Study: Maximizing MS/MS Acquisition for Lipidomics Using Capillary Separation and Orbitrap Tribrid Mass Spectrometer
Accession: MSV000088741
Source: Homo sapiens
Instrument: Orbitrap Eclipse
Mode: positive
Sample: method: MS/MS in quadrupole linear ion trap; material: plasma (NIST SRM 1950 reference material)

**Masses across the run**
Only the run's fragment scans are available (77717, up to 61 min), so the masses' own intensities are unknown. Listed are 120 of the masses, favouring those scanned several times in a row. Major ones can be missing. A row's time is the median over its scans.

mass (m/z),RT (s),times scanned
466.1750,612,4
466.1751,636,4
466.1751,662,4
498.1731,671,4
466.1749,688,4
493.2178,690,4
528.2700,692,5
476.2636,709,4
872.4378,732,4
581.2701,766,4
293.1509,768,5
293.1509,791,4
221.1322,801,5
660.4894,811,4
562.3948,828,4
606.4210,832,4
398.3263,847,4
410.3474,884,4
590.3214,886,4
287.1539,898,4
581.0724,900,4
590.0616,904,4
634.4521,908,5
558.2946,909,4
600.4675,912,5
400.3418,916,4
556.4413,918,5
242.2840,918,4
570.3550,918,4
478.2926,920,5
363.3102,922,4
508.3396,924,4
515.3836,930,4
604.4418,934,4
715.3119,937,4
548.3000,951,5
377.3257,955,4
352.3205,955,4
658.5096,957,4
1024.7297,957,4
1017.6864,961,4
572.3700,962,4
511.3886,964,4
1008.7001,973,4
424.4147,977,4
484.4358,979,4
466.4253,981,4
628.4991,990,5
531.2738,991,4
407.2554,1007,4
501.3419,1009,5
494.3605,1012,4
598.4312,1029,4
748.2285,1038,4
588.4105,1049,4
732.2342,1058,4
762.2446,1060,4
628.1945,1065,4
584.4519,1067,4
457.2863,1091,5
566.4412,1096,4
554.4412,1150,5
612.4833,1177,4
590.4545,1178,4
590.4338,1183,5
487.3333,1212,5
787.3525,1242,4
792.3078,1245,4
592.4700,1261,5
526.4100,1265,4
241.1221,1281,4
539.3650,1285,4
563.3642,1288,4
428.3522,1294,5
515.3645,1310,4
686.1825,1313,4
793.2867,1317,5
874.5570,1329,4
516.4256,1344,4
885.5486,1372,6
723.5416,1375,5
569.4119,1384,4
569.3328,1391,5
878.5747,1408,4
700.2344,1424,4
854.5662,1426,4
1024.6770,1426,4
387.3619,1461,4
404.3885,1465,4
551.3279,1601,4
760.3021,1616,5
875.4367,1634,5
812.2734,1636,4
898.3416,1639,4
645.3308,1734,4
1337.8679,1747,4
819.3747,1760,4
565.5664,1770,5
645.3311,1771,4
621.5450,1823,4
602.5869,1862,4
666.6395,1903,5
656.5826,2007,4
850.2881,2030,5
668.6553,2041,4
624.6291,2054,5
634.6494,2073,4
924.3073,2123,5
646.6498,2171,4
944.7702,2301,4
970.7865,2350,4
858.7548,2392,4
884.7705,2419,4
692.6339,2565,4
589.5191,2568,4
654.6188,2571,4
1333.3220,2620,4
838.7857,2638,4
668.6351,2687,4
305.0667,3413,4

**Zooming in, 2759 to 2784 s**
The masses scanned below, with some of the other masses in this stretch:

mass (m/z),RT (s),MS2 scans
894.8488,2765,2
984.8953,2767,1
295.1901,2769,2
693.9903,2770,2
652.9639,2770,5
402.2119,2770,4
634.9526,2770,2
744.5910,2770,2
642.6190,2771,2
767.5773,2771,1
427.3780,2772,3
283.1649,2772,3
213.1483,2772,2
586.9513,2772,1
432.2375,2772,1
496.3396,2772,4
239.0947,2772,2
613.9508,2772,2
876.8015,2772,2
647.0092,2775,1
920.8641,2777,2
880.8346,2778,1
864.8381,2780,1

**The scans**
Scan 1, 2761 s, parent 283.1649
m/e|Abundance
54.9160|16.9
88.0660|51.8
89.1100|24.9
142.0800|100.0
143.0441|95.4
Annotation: Best ion formula, uncertain: C14H23N2O4+. A better scan would help confirm this. Some main peaks are unassigned, so the spectrum may be mixed.

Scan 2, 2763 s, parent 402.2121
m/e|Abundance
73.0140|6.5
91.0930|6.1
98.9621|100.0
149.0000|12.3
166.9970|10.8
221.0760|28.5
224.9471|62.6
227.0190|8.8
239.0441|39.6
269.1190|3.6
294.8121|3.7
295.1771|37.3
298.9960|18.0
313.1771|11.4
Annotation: Reads as siloxane background ion. A better scan would help confirm this.

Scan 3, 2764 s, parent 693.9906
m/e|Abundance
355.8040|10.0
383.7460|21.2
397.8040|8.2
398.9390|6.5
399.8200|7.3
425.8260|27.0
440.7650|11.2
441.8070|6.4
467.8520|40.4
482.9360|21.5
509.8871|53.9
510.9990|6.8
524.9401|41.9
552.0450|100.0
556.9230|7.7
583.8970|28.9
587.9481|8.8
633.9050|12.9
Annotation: Reads as inorganic or metal-containing ion.

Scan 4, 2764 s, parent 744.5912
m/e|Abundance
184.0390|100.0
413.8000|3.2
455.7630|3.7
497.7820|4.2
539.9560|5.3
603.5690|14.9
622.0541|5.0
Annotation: Best ion formula, uncertain: C42H83NO7P+.
Peak formulas, by exact mass: m/z 603.5690 C40H75O3+ (C2H8NO4P lost) | m/z 184.0390 C11H6NO2+

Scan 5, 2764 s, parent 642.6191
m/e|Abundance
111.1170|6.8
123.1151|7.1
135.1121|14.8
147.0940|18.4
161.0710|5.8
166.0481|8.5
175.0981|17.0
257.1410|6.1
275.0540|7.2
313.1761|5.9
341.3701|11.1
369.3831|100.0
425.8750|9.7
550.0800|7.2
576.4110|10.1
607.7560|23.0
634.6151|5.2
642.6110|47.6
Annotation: Best ion formula, uncertain: C43H80NO2+. Some main peaks are unassigned, so the spectrum may be mixed.

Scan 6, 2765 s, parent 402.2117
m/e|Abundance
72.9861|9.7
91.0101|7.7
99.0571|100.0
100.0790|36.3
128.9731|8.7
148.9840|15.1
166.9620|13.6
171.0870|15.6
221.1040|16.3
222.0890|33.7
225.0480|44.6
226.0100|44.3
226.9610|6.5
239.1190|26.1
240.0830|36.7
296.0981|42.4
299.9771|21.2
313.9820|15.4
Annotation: Reads as siloxane background ion. A better scan would help confirm this.

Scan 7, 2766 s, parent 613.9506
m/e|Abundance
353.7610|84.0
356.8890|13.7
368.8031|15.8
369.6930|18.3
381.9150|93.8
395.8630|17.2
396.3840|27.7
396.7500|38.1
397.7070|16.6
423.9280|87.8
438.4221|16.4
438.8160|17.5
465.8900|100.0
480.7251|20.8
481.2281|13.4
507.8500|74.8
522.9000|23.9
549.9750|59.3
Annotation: Reads as inorganic or metal-containing ion.

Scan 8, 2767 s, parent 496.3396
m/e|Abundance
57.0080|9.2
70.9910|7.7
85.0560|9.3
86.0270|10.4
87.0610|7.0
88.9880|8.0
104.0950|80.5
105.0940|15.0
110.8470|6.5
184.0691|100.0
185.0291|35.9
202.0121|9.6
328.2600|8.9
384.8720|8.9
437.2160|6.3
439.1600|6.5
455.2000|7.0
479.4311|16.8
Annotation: Best ion formula, uncertain: C24H51NO7P+. Some main peaks are unassigned, so the spectrum may be mixed.

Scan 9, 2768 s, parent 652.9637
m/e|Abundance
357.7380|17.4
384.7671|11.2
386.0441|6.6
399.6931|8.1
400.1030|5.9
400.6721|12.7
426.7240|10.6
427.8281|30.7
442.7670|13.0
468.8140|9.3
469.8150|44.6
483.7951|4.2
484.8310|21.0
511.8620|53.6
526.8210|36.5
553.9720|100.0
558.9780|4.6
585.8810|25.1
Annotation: Reads as inorganic or metal-containing ion.

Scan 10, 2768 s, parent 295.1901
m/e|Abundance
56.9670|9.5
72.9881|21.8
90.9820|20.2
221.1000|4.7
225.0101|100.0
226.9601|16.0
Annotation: Reads as siloxane background ion. A better scan would help confirm this.

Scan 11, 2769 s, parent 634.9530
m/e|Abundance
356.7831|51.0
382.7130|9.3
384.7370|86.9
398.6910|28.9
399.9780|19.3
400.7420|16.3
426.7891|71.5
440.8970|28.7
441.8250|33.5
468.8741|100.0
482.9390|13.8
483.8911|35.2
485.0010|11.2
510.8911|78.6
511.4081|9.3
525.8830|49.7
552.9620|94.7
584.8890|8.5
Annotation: Reads as inorganic or metal-containing ion.

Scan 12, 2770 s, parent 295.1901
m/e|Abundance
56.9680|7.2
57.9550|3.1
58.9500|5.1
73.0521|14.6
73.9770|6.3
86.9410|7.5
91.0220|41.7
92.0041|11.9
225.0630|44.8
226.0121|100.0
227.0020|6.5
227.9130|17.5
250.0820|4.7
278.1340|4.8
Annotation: Reads as siloxane background ion. A better scan would help confirm this.

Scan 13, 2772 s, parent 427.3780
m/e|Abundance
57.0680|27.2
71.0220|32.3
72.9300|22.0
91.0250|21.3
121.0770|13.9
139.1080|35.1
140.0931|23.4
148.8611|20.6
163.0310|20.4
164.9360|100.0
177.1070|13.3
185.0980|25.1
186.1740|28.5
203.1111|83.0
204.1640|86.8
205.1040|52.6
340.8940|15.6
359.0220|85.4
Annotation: Ion formula C26H51O4+; adduct and structure open. A better scan would help confirm this. Some main peaks are unassigned, so the spectrum may be mixed.

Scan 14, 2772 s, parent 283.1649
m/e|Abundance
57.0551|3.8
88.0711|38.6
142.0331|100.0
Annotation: Best ion formula, uncertain: C14H23N2O4+. A better scan would help confirm this. Some main peaks are unassigned, so the spectrum may be mixed.

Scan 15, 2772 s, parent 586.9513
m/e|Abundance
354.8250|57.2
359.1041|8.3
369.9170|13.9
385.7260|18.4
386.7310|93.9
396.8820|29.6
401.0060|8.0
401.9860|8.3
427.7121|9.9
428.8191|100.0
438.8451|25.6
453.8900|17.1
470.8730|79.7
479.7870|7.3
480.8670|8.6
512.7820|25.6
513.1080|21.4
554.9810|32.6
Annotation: Reads as inorganic or metal-containing ion.

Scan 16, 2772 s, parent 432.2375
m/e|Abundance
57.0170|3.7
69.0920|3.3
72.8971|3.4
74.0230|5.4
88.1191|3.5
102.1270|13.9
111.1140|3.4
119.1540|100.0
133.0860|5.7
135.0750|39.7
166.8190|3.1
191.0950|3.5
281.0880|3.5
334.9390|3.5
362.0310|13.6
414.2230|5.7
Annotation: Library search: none. No formula scored well.

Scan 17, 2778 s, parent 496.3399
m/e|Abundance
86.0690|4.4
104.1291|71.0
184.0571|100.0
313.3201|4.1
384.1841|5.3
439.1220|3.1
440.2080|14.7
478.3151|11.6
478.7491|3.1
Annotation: Best ion formula, uncertain: C24H51NO7P+. A better scan would help confirm this.

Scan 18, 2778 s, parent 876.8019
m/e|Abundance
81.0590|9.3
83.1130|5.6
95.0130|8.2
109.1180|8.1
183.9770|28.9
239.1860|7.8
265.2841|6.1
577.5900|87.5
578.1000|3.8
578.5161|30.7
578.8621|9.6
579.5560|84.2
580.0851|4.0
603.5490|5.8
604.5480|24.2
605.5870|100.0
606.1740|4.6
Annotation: Ion formula C55H106NO6+; adduct and structure open.
Peak formulas, by exact mass: m/z 605.5870 C40H77O3+ | m/z 604.5480 C35H74NO6+ | m/z 577.5900 C39H77O2+ | m/z 95.0130 C5H3O2+

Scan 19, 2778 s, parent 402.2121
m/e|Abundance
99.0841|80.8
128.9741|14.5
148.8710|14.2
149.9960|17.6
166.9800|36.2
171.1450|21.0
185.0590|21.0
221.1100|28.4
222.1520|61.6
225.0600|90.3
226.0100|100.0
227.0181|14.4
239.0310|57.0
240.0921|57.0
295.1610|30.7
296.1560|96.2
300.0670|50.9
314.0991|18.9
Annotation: Reads as siloxane background ion. A better scan would help confirm this.

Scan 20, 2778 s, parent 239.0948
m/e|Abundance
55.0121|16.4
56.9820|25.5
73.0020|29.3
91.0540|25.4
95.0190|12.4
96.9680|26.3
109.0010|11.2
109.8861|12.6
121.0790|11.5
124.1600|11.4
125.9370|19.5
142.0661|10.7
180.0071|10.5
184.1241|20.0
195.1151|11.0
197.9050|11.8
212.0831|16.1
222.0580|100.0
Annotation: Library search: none. No formula scored well. Mass differences fit HCN to 212.0831.

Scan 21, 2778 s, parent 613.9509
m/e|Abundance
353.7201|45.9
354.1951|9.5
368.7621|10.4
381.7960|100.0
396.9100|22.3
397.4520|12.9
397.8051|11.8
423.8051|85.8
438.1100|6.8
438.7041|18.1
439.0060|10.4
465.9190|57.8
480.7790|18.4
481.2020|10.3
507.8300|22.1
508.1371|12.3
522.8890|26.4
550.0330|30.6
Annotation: Reads as inorganic or metal-containing ion.

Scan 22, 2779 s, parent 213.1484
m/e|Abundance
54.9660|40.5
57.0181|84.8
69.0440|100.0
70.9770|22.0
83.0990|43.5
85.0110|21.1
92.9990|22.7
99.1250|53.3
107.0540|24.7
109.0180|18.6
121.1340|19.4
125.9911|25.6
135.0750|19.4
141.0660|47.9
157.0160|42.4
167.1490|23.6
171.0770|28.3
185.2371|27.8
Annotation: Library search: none. No formula scored well.

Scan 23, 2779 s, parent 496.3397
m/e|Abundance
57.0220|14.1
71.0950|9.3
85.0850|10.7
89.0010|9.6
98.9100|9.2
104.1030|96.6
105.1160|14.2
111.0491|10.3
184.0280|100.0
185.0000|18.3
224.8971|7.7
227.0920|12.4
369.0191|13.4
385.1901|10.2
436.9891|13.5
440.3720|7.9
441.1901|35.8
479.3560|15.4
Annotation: Ion formula C24H51NO7P+; adduct and structure open. Some main peaks are unassigned, so the spectrum may be mixed.

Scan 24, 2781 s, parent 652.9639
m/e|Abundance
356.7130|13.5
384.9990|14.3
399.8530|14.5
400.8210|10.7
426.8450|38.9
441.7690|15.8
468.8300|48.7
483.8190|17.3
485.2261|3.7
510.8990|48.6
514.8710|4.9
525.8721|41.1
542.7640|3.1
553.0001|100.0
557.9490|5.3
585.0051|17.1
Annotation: Reads as inorganic or metal-containing ion.

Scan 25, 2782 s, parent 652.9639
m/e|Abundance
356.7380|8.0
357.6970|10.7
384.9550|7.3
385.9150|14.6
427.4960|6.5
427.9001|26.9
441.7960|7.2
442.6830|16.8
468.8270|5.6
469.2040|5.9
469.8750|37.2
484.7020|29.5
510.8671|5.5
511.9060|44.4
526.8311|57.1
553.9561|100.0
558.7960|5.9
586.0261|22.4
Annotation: Reads as inorganic or metal-containing ion.

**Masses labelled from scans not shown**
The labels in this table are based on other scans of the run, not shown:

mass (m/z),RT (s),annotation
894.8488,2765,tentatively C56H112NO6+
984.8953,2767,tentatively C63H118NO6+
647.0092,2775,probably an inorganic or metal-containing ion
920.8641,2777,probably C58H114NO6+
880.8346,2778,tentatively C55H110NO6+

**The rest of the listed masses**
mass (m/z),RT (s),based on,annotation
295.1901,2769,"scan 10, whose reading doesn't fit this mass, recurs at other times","no label (perhaps background, or a peak's tail)"
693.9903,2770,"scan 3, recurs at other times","probably an inorganic or metal-containing ion (perhaps background, or a peak's tail)"
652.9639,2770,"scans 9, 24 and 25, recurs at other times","probably an inorganic or metal-containing ion (perhaps background, or a peak's tail)"
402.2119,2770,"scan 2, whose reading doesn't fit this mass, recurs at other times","no label (perhaps background, or a peak's tail)"
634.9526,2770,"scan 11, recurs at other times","probably an inorganic or metal-containing ion (perhaps background, or a peak's tail)"
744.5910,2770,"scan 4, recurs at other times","tentatively C42H83NO7P+ (perhaps background, or a peak's tail)"
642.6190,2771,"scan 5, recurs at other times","tentatively C43H80NO2+ (the spectrum may be mixed) (perhaps background, or a peak's tail)"
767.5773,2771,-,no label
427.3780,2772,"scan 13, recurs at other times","probably C26H51O4+ (the spectrum may be mixed) (perhaps background, or a peak's tail)"
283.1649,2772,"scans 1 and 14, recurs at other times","tentatively C14H23N2O4+ (the spectrum may be mixed) (perhaps background, or a peak's tail)"
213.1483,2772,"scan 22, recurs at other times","no label (perhaps background, or a peak's tail)"
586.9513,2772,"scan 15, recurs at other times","probably an inorganic or metal-containing ion (perhaps background, or a peak's tail)"
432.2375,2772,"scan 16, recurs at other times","no label (perhaps background, or a peak's tail)"
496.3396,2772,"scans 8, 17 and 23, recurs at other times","tentatively C24H51NO7P+ (the spectrum may be mixed) (perhaps background, or a peak's tail)"
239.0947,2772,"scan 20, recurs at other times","no label (perhaps background, or a peak's tail)"
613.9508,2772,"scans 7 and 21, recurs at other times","probably an inorganic or metal-containing ion (perhaps background, or a peak's tail)"
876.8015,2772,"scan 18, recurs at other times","C55H106NO6+ (perhaps background, or a peak's tail)"
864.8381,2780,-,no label